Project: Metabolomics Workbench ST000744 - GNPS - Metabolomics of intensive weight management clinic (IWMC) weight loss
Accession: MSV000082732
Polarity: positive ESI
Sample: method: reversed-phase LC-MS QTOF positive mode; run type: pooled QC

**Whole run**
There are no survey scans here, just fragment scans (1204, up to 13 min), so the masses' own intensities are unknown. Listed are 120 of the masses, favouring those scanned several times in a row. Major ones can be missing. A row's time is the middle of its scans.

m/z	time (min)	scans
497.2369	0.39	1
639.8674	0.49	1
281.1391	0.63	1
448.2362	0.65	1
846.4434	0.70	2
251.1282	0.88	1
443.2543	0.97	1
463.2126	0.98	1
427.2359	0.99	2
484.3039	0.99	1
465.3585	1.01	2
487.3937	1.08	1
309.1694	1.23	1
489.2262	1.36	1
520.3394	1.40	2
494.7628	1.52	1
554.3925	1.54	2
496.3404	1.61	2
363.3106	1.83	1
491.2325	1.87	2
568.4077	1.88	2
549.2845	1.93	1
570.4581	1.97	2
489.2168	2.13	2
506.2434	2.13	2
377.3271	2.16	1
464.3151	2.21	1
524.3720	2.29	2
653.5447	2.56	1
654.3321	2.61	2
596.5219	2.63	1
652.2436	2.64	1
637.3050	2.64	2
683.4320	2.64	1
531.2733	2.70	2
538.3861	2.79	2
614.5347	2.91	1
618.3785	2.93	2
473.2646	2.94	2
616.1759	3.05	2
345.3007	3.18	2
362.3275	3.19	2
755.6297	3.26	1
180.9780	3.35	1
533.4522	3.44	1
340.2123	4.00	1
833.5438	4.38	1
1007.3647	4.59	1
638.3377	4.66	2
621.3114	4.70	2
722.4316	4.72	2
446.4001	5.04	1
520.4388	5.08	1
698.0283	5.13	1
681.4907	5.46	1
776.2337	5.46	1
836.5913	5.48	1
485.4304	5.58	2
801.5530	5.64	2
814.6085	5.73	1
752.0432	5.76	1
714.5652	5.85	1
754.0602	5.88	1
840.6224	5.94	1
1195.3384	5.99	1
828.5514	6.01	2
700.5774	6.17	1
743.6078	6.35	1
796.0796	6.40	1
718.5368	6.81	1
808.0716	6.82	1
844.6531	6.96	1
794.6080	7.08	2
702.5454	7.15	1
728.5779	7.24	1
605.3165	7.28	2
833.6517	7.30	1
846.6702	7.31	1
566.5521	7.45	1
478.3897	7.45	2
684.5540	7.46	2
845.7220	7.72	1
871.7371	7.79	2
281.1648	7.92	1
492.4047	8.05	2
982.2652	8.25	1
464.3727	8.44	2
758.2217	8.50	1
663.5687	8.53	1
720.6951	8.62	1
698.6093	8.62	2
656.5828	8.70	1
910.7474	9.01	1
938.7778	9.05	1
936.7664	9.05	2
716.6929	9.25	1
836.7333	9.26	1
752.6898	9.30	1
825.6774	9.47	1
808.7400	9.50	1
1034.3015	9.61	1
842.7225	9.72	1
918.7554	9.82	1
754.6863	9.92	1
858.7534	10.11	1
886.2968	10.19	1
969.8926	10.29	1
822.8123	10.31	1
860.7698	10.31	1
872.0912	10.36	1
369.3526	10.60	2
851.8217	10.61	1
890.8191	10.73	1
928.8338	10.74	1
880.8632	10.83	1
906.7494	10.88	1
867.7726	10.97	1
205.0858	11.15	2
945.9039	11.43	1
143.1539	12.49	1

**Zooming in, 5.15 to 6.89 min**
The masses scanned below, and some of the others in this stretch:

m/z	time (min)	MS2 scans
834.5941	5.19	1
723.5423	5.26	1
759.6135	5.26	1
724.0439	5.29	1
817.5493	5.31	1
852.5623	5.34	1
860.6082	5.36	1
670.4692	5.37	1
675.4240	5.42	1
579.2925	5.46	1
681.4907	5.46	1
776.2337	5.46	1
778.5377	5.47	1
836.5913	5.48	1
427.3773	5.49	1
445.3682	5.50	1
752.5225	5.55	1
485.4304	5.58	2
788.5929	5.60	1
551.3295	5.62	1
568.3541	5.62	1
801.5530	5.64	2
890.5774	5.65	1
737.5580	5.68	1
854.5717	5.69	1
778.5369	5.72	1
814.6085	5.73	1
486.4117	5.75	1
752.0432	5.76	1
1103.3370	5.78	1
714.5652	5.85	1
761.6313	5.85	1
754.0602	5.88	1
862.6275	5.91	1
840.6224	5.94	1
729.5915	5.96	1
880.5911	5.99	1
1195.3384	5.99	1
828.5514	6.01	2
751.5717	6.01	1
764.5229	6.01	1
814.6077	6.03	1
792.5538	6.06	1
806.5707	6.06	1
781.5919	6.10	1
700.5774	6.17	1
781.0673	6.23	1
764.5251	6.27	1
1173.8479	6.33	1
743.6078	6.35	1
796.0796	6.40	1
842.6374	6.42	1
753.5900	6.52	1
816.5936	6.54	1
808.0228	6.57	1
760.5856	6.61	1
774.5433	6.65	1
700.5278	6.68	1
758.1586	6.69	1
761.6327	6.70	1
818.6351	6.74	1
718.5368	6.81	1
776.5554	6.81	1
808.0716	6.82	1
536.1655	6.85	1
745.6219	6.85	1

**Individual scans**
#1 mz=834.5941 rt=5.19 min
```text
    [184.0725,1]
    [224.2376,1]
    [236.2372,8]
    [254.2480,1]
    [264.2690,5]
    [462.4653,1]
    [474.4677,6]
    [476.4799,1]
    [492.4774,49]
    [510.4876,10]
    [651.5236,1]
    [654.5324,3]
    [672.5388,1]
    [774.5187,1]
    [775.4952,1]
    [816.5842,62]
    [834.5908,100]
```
Tentatively the lipid Hex2Cer 32:1;O2 (C44H83NO13, [M+H]+). Confidence 0.57.
Assigned peaks: m/z 834.5908 precursor | m/z 816.5842 C44H82NO12+ (loss of H2O) | m/z 510.4876 C32H64NO3+ | m/z 492.4774 C32H62NO2+ | m/z 474.4677 C32H60NO+ | m/z 264.2690 C18H34N+ | m/z 236.2372 C16H30N+

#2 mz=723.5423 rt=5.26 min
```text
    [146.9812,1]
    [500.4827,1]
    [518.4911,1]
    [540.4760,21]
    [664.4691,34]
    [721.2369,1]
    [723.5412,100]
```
Tentatively the lipid SM 34:2;O2 (C39H77N2O6P, [M+Na]+). Confidence 0.55.
Assigned peaks: m/z 723.5412 precursor | m/z 664.4691 C36H68NNaO6P+ (loss of C3H9N)

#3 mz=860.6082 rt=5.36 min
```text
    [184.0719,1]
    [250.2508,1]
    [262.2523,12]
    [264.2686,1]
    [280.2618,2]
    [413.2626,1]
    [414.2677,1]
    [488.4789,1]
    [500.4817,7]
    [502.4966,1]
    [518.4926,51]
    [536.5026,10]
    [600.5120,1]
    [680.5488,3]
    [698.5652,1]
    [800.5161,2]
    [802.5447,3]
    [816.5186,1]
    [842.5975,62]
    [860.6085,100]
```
Tentatively the lipid Hex2Cer 34:2;O2 (C46H85NO13, [M+H]+). Confidence 0.82.
Assigned peaks: m/z 860.6085 precursor | m/z 842.5975 C46H84NO12+ (loss of H2O) | m/z 536.5026 C34H66NO3+ | m/z 518.4926 C34H64NO2+ | m/z 500.4817 C34H62NO+ | m/z 262.2523 C18H32N+

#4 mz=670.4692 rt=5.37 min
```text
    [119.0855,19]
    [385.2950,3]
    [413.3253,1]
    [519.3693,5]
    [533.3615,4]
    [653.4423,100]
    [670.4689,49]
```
C40H64NO7+; most likely C40H60O7 as [M+NH4]+. No structure assigned. Confidence 0.79.
Assigned peaks: m/z 670.4689 precursor | m/z 653.4423 C40H61O7+ (loss of NH3) | m/z 119.0855 C9H11+

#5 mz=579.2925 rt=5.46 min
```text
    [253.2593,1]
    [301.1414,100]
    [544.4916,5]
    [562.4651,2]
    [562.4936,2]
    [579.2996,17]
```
The ion is C32H44NaO8+. A better scan would help confirm this. Confidence 0.96.

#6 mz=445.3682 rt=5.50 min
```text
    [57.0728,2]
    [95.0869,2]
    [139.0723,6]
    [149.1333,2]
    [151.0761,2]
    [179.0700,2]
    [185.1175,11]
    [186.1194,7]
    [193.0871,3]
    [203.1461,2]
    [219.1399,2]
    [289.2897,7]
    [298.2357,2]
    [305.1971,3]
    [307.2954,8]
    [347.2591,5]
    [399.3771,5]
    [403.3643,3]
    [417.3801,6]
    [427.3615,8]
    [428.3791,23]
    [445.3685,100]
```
Best ion formula, uncertain: C29H49O3+.

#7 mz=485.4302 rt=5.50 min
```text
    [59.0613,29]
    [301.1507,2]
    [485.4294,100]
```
Best ion formula, uncertain: C28H57N2O4+. Another ion of the same compound would help confirm this.

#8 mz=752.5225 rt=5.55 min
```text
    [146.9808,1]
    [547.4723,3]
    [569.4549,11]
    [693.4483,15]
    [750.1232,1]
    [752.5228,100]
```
C40H76NNaO8P+; most likely C40H76NO8P as [M+Na]+. No structure assigned. Confidence 0.98. Likely class: Glycerophospholipids.
Assigned peaks: m/z 752.5228 precursor | m/z 693.4483 C37H67NaO8P+ (loss of C3H9N) | m/z 547.4723 C35H63O4+ | m/z 146.9808 C2H5NaO4P+

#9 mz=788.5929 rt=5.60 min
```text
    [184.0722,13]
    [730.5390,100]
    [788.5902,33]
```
Best ion formula, uncertain: C42H83N3O8P+. Confidence 0.58.
Assigned peaks: m/z 788.5902 precursor | m/z 730.5390 C40H77NO8P+ (loss of C2H6N2) | m/z 184.0722 C5H15NO4P+
Structure candidates for C42H82N3O8P [M+H]+, most likely first: CCCCCCCCCCCCCCCC(=O)OCC(COP(=O)([O-])OCC[N+](C)(C)C)OC(=O)CCCCCCCCCCCCC1(CCCC)N=N1 (0.14) | CCCCCCCCCCCCCCCCCC(=O)OCC(COP(=O)([O-])OCC[N+](C)(C)C)OC(=O)CCCCCCCCCCC1(CCCC)N=N1 (0.05) | CCCCCCCCCCCCCCCCCC(=O)OCC(COP(=O)([O-])OCC[N+](C)(C)C)OC(=O)CCCCC1(CCCCCCCCCC)N=N1 (0.03) | other (0.78)

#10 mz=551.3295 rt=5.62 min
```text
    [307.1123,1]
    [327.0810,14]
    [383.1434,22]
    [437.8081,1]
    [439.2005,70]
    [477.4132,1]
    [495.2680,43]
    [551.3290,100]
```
Best ion formula, uncertain: C34H48O4P+. Another ion of the same compound would help confirm this.

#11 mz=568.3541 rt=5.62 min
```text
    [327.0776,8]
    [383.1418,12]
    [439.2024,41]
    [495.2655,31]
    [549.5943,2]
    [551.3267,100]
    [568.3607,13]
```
C34H51NO4P+; most likely C34H47O4P as [M+NH4]+. No structure assigned. Confidence 0.90.
Assigned peaks: m/z 551.3267 C34H48O4P+ (loss of NH3) | m/z 495.2655 C30H40O4P+ (loss of C4H11N) | m/z 439.2024 C26H32O4P+ (loss of C8H19N) | m/z 327.0776 C18H16O4P+
Structure candidates for C34H47O4P [M+NH4]+, most likely first: bis(2,4-ditert-butylphenyl) phenyl phosphate, CC(C)(C)c1ccc(OP(=O)(Oc2ccccc2)Oc2ccc(C(C)(C)C)cc2C(C)(C)C)c(C(C)(C)C)c1 (0.22) | CC(C)(C)c1ccc(OP(=O)(Oc2ccc(C(C)(C)C)cc2)Oc2ccc(C(C)(C)C)cc2C(C)(C)C)cc1 (in silico) (0.12) | other (0.66)

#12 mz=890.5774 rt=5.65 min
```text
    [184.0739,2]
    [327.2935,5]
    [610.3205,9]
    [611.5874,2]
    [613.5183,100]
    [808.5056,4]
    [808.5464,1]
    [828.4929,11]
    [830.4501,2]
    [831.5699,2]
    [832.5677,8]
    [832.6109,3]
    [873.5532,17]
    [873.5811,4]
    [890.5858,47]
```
Fragments are those of a phosphatidylinositol. Mass fits PI 37:4, C46H81O13P, as [M+NH4]+. Only the total of carbons and double bonds is known.
Assigned peaks: m/z 832.5677 C44H83NO11P+ (loss of C2H2O2) | m/z 613.5183 C40H69O4+

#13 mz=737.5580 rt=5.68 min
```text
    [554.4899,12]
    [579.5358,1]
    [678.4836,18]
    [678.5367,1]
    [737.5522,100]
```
C40H79N2NaO6P+; most likely C40H79N2O6P as [M+Na]+. No structure assigned. Confidence 0.99.
Assigned peaks: m/z 737.5522 precursor | m/z 678.4836 C37H70NNaO6P+ (loss of C3H9N)

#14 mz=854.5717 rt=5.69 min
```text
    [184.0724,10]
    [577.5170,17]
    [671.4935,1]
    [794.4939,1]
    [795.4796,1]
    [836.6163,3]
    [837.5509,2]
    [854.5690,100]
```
Best ion formula, uncertain: C43H85NO13P+. Confidence 0.59.
Assigned peaks: m/z 854.5690 precursor | m/z 837.5509 C43H82O13P+ (loss of NH3) | m/z 577.5170 C37H69O4+ | m/z 184.0724 C5H15NO4P+

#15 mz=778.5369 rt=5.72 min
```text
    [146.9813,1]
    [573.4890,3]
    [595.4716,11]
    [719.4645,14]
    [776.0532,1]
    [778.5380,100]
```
Best ion formula, uncertain: C42H78NNaO8P+.

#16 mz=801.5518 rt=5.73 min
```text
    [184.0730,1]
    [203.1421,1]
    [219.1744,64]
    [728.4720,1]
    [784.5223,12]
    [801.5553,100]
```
[M+NH4]+ of C48H69N3O6; best candidate, uncertain: Irganox 3114, CC(C)(C)c1cc(Cn2c(=O)n(Cc3cc(C(C)(C)C)c(O)c(C(C)(C)C)c3)c(=O)n(Cc3cc(C(C)(C)C)c(O)c(C(C)(C)C)c3)c2=O)cc(C(C)(C)C)c1O. Confidence 0.64. Likely class: Benzene and substituted derivatives.
Assigned peaks: m/z 801.5553 precursor | m/z 784.5223 C48H70N3O6+ (loss of NH3) | m/z 219.1744 C15H23O+
Structure candidates for C48H69N3O6 [M+NH4]+, most likely first: Irganox 3114, CC(C)(C)c1cc(Cn2c(=O)n(Cc3cc(C(C)(C)C)c(O)c(C(C)(C)C)c3)c(=O)n(Cc3cc(C(C)(C)C)c(O)c(C(C)(C)C)c3)c2=O)cc(C(C)(C)C)c1O (0.64) | other (0.36)

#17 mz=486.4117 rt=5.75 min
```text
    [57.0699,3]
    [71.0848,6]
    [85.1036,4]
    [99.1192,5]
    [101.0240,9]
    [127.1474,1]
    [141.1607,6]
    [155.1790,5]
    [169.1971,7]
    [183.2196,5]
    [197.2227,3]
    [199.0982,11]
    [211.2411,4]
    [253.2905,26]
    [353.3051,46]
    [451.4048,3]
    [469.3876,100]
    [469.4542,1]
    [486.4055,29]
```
Small ions: 155.1790 C11H23+, 71.0848 C5H11+. Formula: undetermined. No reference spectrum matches.

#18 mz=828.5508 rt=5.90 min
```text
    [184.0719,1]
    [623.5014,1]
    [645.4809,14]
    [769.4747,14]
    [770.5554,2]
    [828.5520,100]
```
C46H80NNaO8P+; most likely C46H80NO8P as [M+Na]+. No structure assigned. Confidence 0.92. Likely class: Glycerophospholipids.
Assigned peaks: m/z 828.5520 precursor | m/z 769.4747 C43H71NaO8P+ (loss of C3H9N)

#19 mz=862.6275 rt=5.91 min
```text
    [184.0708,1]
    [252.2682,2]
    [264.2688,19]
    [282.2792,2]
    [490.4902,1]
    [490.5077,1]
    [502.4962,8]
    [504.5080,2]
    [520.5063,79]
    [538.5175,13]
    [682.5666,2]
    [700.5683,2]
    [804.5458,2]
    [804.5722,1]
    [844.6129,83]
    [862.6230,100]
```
Tentatively the lipid Hex2Cer 34:1;O2 (C46H87NO13, [M+H]+). Confidence 0.67.
Assigned peaks: m/z 862.6230 precursor | m/z 844.6129 C46H86NO12+ (loss of H2O) | m/z 538.5175 C34H68NO3+ | m/z 520.5063 C34H66NO2+ | m/z 502.4962 C34H64NO+ | m/z 264.2688 C18H34N+

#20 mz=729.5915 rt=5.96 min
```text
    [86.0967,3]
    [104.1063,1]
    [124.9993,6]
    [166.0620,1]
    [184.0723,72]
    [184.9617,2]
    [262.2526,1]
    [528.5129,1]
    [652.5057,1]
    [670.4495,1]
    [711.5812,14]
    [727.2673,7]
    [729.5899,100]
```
[M+H]+ of SM 36:2;O2, C41H81N2O6P (rule-based lipid annotation).
Assigned peaks: m/z 729.5899 precursor | m/z 711.5812 C41H80N2O5P+ (loss of H2O) | m/z 184.0723 C5H15NO4P+ | m/z 124.9993 C2H6O4P+

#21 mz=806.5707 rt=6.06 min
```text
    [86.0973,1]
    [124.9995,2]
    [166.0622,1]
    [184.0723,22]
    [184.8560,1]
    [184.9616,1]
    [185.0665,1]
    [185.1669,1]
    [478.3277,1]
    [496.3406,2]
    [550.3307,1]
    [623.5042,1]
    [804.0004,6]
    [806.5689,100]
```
Comes out with scan 18, and together they fit one molecule, C46H80NO8P, as [M+Na]+ there and [M+H]+ here. Level 3: PC 38:6 | C46H80NO8P | [M+H]+.
Assigned peaks: m/z 806.5689 precursor | m/z 184.0723 C5H15NO4P+ | m/z 124.9995 C2H6O4P+

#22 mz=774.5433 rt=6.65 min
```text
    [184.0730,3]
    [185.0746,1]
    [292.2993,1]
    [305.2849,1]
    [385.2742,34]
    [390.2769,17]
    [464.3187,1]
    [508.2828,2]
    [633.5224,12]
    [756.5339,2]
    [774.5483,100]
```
Formula only (level 4): ion C45H77NO7P+; adduct uncertain.
Assigned peaks: m/z 774.5483 precursor | m/z 756.5339 C45H75NO6P+ (loss of H2O) | m/z 633.5224 C43H69O3+ (loss of C2H8NO4P) | m/z 508.2828 C27H43NO6P+ | m/z 385.2742 C25H37O3+ | m/z 184.0730 C5H15NO4P+

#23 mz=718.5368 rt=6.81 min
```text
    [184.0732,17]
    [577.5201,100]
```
The ion is C39H77NO8P+. Confidence 0.99. Likely class: Glycerophospholipids.
Assigned peaks: m/z 577.5201 C37H69O4+ (loss of C2H8NO4P) | m/z 184.0732 C5H15NO4P+

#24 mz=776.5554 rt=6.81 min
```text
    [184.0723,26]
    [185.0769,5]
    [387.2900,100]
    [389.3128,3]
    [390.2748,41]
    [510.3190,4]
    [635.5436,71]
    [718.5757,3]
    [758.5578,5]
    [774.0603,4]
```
The ion is C45H79NO7P+. Confidence 1.00. Likely class: Glycerophospholipids.
Assigned peaks: m/z 390.2748 C20H41NO4P+ | m/z 387.2900 C25H39O3+ | m/z 184.0723 C5H15NO4P+

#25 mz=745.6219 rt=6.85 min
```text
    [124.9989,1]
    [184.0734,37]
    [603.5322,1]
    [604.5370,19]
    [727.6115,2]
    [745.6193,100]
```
sphingomyelin; SM 37:1;O2; C42H85N2O6P; [M+H]+.
Assigned peaks: m/z 745.6193 precursor | m/z 727.6115 C42H84N2O5P+ (loss of H2O) | m/z 184.0734 C5H15NO4P+

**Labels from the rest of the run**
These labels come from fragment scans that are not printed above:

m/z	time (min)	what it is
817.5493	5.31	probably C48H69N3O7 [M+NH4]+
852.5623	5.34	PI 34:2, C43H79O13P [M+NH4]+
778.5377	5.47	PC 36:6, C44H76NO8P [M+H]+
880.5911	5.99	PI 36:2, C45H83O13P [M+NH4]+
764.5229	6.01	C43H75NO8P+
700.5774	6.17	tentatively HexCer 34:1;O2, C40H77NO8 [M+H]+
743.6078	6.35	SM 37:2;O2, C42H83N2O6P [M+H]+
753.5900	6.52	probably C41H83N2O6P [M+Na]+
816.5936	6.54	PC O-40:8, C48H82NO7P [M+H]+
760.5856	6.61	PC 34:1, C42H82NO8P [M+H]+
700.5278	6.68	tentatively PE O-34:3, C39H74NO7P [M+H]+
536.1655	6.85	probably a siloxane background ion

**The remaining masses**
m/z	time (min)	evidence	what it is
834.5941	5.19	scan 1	tentatively Hex2Cer 32:1;O2, C44H83NO13 [M+H]+
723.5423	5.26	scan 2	tentatively SM 34:2;O2, C39H77N2O6P [M+Na]+
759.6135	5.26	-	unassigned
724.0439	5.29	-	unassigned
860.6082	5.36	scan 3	tentatively Hex2Cer 34:2;O2, C46H85NO13 [M+H]+
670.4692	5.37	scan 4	probably C40H60O7 [M+NH4]+
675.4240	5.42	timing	probably [M+Na]+ of the molecule that gives 670.4692 (C40H60O7)
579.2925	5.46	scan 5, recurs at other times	probably C32H44NaO8+ (perhaps background, or a peak's tail)
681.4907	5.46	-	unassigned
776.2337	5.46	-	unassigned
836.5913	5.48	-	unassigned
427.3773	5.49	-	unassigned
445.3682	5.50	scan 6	tentatively C29H49O3+
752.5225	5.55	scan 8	probably C40H76NO8P [M+Na]+
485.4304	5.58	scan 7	tentatively C28H57N2O4+
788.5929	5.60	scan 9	tentatively C42H83N3O8P+
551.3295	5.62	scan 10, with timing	probably [M+H]+ of the molecule that gives 568.3541 (C34H47O4P)
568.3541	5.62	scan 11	probably C34H47O4P [M+NH4]+
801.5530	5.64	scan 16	tentatively Irganox 3114, C48H69N3O6 [M+NH4]+, usually a lab contaminant
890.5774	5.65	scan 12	PI 37:4, C46H81O13P [M+NH4]+
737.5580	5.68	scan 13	probably C40H79N2O6P [M+Na]+
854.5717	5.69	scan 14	tentatively C43H85NO13P+
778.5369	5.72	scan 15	tentatively C42H78NNaO8P+
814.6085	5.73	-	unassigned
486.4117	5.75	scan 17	unassigned
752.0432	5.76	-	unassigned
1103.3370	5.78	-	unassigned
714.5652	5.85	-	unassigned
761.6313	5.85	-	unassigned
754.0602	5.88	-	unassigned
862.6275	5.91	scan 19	tentatively Hex2Cer 34:1;O2, C46H87NO13 [M+H]+
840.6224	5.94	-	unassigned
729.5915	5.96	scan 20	SM 36:2;O2, C41H81N2O6P [M+H]+
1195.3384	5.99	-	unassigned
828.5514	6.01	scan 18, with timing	probably [M+Na]+ of the molecule that gives 806.5707 (PC 38:6)
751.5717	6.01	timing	probably [M+Na]+ of the molecule that gives 729.5915 (SM 36:2;O2)
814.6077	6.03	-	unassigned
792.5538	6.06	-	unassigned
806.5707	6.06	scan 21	PC 38:6, C46H80NO8P [M+H]+
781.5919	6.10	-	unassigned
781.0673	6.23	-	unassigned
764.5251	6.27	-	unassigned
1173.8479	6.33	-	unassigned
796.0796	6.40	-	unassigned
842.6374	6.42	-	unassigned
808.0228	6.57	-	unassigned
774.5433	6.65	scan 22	C45H77NO7P+
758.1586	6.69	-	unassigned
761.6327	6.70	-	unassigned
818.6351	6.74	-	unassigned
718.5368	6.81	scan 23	C39H77NO8P+
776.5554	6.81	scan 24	C45H79NO7P+
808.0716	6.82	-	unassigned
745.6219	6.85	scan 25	SM 37:1;O2, C42H85N2O6P [M+H]+

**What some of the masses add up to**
- At 5.37 min, 2 masses probably come from one molecule, C40H60O7: 670.4692 [M+NH4]+ and 675.4240 [M+Na]+.
- At 5.62 min, 2 masses probably come from one molecule, C34H47O4P: 568.3541 [M+NH4]+ and 551.3295 [M+H]+.
- At 5.96 min, 2 masses probably come from one molecule, SM 36:2;O2 (C41H81N2O6P): 729.5915 [M+H]+ and 751.5717 [M+Na]+.
- At 6.06 min, 2 masses probably come from one molecule, PC 38:6 (C46H80NO8P): 806.5707 [M+H]+ and 828.5514 [M+Na]+.